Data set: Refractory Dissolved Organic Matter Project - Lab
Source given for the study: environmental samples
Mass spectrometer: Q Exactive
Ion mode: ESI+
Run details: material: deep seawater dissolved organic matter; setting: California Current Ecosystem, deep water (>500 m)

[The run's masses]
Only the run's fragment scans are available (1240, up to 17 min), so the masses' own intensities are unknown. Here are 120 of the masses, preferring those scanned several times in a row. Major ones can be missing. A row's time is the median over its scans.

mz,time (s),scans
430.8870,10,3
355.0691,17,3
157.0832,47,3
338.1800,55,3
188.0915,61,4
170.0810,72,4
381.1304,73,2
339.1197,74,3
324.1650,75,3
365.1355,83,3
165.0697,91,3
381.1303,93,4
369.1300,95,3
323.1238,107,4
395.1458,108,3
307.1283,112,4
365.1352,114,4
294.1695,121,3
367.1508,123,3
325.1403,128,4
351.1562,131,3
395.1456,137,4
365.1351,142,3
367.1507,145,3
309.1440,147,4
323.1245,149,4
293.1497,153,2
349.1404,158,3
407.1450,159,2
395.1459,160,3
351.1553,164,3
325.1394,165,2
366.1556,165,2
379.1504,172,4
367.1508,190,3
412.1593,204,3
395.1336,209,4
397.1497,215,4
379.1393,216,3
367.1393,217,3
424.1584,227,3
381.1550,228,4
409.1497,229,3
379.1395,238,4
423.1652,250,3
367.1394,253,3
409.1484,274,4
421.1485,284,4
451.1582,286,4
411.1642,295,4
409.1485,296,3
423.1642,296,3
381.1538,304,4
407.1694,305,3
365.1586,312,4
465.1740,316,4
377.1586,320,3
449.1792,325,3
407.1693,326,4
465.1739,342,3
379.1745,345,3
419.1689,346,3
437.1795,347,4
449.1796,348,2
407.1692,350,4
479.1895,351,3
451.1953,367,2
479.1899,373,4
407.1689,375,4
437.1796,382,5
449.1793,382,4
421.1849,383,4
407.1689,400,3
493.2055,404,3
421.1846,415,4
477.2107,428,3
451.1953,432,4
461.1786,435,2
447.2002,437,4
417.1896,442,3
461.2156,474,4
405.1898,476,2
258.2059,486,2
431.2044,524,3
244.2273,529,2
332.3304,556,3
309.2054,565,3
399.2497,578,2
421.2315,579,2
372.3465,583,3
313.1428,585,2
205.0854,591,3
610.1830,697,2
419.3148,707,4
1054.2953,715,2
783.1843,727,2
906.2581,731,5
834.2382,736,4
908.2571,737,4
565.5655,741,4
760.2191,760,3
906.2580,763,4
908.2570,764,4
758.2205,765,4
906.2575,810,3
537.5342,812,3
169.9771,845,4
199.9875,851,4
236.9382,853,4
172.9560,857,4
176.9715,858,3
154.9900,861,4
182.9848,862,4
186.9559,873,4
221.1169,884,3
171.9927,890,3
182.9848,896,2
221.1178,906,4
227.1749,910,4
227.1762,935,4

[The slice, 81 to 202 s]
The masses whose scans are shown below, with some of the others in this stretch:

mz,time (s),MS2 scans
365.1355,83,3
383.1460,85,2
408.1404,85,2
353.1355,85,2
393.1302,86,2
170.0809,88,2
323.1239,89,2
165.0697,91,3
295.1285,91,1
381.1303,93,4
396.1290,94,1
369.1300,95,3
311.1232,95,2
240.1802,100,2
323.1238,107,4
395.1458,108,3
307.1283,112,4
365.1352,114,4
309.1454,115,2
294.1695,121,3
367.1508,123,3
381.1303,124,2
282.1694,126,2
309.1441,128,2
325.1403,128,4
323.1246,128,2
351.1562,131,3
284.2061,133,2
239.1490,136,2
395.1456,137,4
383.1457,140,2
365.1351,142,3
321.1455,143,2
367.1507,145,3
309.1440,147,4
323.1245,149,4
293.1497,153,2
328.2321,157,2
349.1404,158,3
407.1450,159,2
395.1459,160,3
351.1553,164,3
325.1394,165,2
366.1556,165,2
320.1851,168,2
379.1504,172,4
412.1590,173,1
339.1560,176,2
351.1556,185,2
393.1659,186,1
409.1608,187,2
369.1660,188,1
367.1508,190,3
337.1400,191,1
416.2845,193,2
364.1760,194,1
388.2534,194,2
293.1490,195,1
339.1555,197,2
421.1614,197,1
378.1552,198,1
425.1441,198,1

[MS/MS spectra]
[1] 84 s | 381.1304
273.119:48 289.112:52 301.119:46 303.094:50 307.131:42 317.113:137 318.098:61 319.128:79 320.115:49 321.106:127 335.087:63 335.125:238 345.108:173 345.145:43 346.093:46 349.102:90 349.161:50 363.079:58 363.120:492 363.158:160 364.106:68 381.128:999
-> Likely metal adduct ion. Confidence 0.64.

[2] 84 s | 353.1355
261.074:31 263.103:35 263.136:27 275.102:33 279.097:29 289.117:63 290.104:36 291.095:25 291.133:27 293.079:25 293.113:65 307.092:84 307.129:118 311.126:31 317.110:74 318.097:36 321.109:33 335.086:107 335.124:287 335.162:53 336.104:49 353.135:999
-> Precursor loses H2O to 335.124, H2O + NH3 to 318.097, CH2O2 to 307.129, C2H4O2 to 293.113. Formula: undetermined. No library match.

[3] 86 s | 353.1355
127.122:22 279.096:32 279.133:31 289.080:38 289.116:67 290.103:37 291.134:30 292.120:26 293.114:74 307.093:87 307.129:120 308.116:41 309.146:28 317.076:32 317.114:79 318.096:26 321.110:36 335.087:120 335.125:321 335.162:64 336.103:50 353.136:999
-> Precursor loses H2O to 335.125, 2 H2O to 317.114, CH2O2 to 307.129, C2H6O to 307.093. By mass alone: 127.122 C7H15N2+. Formula: undetermined. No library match.

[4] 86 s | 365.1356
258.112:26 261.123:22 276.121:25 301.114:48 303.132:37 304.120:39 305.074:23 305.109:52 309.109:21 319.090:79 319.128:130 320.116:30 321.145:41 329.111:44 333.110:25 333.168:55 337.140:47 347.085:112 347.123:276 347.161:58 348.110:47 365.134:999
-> Precursor loses H2O to 347.123, CO to 337.140, CO2 to 321.145. Formula: undetermined. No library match.

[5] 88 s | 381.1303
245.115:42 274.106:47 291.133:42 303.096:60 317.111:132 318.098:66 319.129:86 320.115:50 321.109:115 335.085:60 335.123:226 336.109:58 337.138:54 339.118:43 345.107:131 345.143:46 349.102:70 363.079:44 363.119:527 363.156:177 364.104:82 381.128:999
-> Likely metal adduct ion. Confidence 0.64.

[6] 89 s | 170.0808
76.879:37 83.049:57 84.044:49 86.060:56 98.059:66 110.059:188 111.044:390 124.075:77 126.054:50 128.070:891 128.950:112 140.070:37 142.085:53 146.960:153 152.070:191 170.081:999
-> The ion is C8H12NO3+. Confidence 1.00.
Peaks:
  83.049 = C5H7O+ (C3H5NO2 lost)
  84.044 = C4H6NO+ (C4H6O2 lost)
  86.060 = C4H8NO+ (C4H4O2 lost)
  98.059 = C5H8NO+ (C3H4O2 lost)
  110.059 = C6H8NO+ (C2H4O2 lost)
  111.044 = C6H7O2+ (C2H5NO lost)
  124.075 = C7H10NO+ (CH2O2 lost)
  126.054 = C6H8NO2+ (C2H4O lost)
  128.070 = C6H10NO2+ (C2H2O lost)
  140.070 = C7H10NO2+ (CH2O lost)
  142.085 = C7H12NO2+ (CO lost)
  152.070 = C8H10NO2+ (H2O lost)
  170.081 = C8H12NO3+ precursor

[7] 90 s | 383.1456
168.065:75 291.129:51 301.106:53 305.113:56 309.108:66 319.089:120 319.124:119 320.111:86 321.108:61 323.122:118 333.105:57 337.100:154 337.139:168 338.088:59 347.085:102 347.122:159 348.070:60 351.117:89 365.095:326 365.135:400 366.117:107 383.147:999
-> Precursor loses H2O to 365.135, C2H7N to 338.088, CH2O2 to 337.139. By mass alone: 168.065 C8H10NO3+. Formula: undetermined. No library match.

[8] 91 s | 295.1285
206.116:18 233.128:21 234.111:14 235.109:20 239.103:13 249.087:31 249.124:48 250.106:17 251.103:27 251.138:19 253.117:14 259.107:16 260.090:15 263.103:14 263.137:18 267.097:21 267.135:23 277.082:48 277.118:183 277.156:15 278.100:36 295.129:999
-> The ion is C14H19N2O5+. Confidence 0.95.
Peaks:
  233.128 = C13H17N2O2+ (CH2O3 lost)
  234.111 = C13H16NO3+ (CH3NO2 lost)
  250.106 = C13H16NO4+ (CH3NO lost)
  251.138 = C13H19N2O3+ (CO2 lost)
  253.117 = C12H17N2O4+ (C2H2O lost)
  259.107 = C14H15N2O3+ (2 H2O lost)
  260.090 = C14H14NO4+ (H2O + NH3 lost)
  267.097 = C12H15N2O5+ (C2H4 lost)
  277.118 = C14H17N2O4+ (H2O lost)
  278.100 = C14H16NO5+ (NH3 lost)
  295.129 = C14H19N2O5+ precursor

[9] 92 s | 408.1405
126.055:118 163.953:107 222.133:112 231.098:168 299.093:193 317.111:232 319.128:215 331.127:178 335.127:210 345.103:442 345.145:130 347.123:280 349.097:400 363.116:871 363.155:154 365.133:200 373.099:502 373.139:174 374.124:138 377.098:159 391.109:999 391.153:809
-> Precursor loses CH5N to 377.098, HNCO to 365.133. By mass alone: 126.055 C6H8NO2+. Formula: undetermined. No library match.

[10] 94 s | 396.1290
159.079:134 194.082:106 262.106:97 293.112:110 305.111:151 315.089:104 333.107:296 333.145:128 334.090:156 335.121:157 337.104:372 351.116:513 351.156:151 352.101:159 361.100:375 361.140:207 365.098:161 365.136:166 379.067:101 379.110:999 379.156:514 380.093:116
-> Formula: undetermined. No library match.

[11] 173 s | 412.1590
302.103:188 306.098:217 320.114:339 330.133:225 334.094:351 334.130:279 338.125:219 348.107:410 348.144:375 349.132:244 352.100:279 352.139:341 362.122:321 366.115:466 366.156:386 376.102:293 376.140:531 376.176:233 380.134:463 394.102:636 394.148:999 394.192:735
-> Precursor loses H2O to 394.148, C2H6O to 366.115. Formula: undetermined. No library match.

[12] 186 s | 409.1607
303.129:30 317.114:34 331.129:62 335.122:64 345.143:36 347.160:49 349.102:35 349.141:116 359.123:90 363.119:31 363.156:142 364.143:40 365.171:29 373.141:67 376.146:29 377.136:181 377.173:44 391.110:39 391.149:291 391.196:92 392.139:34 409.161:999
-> Tentative composition C22H26NaO6+. This scan alone may not settle the call.

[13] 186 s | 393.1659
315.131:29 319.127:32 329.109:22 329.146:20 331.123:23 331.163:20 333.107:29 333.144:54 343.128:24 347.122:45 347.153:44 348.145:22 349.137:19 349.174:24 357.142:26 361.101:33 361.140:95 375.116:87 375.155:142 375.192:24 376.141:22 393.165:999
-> Tentative composition C22H26NaO5+. This scan alone may not settle the call.

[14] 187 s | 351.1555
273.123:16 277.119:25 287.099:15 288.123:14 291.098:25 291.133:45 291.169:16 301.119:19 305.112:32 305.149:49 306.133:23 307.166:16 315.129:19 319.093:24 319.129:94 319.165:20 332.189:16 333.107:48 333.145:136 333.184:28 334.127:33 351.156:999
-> Precursor loses H2O to 333.145, CH4O to 319.129, CH2O2 to 305.149, C2H4O2 to 291.133. Formula: undetermined. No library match.

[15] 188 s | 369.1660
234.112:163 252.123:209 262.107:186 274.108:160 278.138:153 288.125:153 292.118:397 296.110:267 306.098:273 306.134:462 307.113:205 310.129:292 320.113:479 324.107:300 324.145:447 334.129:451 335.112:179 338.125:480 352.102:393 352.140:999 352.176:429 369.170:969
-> Precursor loses H2O + NH3 to 334.129, CH3NO to 324.145, C2H7N to 324.107. Formula: undetermined. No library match.

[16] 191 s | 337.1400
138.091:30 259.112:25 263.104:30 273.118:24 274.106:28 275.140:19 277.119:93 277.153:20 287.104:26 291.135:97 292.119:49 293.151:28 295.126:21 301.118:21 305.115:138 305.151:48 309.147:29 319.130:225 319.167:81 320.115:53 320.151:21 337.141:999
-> Precursor loses CO2 to 293.151, CH3NO to 292.119, CH2O2 to 291.135, C2H4O2 to 277.119. By mass alone: 138.091 C8H12NO+. Formula: undetermined. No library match.

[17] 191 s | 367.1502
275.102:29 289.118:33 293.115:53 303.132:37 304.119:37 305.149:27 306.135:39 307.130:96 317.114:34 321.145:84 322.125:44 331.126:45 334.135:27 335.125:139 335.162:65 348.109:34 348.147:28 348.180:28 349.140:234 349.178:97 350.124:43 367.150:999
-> Tentative composition C20H24NaO5+. This scan alone may not settle the call.

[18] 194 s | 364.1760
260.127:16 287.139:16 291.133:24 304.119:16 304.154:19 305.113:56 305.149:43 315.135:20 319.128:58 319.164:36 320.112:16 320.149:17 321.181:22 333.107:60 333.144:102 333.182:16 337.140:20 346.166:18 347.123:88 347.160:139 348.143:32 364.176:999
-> Precursor loses H2O to 346.166, C2H4O2 to 304.154. Formula: undetermined. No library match.

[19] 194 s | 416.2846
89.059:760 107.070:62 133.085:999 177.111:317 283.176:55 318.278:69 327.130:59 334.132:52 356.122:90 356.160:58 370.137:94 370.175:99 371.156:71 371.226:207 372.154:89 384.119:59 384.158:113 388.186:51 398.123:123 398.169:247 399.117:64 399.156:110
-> Tentative composition C18H42NO9+. Confidence 0.70.
Peaks:
  89.059 = C4H9O2+
  107.070 = C4H11O3+
  133.085 = C6H13O3+
  177.111 = C8H17O4+
  371.226 = C16H35O9+ (C2H7N lost)

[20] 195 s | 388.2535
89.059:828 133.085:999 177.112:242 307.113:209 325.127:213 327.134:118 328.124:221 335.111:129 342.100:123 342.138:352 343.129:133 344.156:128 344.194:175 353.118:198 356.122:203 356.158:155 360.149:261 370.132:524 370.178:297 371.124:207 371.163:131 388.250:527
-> [M+NH4]+ of C16H34O9, probably Octaethylene glycol, OCCOCCOCCOCCOCCOCCOCCOCCO.

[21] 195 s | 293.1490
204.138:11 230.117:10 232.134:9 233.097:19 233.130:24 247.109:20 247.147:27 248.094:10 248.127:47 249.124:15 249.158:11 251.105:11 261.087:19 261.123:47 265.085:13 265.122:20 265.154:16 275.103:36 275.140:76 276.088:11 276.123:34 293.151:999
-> Precursor loses NH3 to 276.123, CO to 265.154, CH4O to 261.123, CH3NO to 248.127. Formula: undetermined. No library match.

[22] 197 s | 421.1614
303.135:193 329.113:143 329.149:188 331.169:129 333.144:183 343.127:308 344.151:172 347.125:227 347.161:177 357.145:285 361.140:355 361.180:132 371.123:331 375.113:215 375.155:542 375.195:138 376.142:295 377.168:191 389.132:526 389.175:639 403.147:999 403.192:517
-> Precursor loses CH2O2 to 375.155, C2H4O2 to 361.140, CH2O2 + H2O to 357.145, C2H2O3 to 347.161. Formula: undetermined. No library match.

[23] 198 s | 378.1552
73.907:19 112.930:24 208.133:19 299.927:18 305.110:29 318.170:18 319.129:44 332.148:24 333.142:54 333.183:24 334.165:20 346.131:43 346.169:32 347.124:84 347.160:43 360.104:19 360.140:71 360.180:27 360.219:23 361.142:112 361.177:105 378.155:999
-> Precursor loses CO2 to 334.165, CH2O2 to 332.148. Formula: undetermined. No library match.

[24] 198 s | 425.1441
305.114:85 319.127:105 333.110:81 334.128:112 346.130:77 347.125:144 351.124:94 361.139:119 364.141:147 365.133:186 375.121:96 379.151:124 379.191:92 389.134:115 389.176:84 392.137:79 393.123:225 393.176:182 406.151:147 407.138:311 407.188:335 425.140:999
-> Tentative composition C20H25O10+. This spectrum alone may not be enough to confirm it.

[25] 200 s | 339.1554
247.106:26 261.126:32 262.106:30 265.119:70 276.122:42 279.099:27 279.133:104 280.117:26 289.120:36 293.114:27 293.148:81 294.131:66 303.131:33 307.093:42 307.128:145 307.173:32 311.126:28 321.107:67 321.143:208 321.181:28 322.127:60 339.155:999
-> The ion is C16H23N2O6+. This ion alone may not settle the call. Confidence 0.94.
Peaks:
  247.106 = C13H15N2O3+ (C3H8O3 lost)
  262.106 = C14H16NO4+ (C2H7NO2 lost)
  276.122 = C15H18NO4+ (CH5NO2 lost)
  279.133 = C14H19N2O4+ (C2H4O2 lost)
  280.117 = C14H18NO5+ (C2H5NO lost)
  293.148 = C15H21N2O4+ (CH2O2 lost)
  307.128 = C15H19N2O5+ (CH4O lost)
  321.143 = C16H21N2O5+ (H2O lost)
  322.127 = C16H20NO6+ (NH3 lost)
  339.155 = C16H23N2O6+ precursor

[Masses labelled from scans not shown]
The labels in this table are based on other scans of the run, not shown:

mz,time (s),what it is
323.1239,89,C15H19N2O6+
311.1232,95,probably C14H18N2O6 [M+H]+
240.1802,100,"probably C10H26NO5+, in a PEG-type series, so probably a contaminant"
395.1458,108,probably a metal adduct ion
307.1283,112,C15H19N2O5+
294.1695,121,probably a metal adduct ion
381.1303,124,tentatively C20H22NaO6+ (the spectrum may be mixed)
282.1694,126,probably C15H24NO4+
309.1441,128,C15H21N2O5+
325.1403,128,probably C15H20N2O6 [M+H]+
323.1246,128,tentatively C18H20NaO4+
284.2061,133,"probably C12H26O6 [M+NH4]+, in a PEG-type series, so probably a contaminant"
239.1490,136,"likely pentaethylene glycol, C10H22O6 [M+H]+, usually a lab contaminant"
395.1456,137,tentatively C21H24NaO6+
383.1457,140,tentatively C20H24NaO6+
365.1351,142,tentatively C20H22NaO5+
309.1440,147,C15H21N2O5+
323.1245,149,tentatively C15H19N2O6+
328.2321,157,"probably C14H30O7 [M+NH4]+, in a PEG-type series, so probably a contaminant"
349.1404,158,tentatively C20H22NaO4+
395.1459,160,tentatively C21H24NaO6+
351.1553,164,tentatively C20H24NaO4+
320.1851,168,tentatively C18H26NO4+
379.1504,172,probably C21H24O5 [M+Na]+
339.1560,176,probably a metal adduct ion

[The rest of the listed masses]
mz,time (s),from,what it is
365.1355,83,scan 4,unlabelled
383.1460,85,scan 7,unlabelled
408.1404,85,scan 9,unlabelled
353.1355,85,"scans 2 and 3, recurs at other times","unlabelled (perhaps background, or a peak's tail)"
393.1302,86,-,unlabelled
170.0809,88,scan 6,C8H12NO3+
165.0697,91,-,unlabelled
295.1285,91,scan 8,C14H19N2O5+
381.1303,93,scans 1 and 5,probably a metal adduct ion
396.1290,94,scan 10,unlabelled
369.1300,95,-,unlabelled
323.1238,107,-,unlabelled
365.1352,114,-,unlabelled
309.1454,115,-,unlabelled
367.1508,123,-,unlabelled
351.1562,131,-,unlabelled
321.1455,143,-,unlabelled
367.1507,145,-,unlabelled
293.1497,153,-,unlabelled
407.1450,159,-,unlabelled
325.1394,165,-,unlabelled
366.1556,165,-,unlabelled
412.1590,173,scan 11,unlabelled
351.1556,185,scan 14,unlabelled
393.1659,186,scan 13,tentatively C22H26NaO5+
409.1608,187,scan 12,tentatively C22H26NaO6+
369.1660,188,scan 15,unlabelled
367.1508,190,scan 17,tentatively C20H24NaO5+
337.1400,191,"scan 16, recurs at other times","unlabelled (perhaps background, or a peak's tail)"
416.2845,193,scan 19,"tentatively C18H42NO9+, in a PEG-type series, so probably a contaminant"
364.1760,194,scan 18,unlabelled
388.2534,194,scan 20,"likely Octaethylene glycol, C16H34O9 [M+NH4]+, usually a lab contaminant"
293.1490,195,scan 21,unlabelled
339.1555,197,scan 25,probably C16H23N2O6+
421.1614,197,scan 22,unlabelled
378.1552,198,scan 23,unlabelled
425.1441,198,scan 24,tentatively C20H25O10+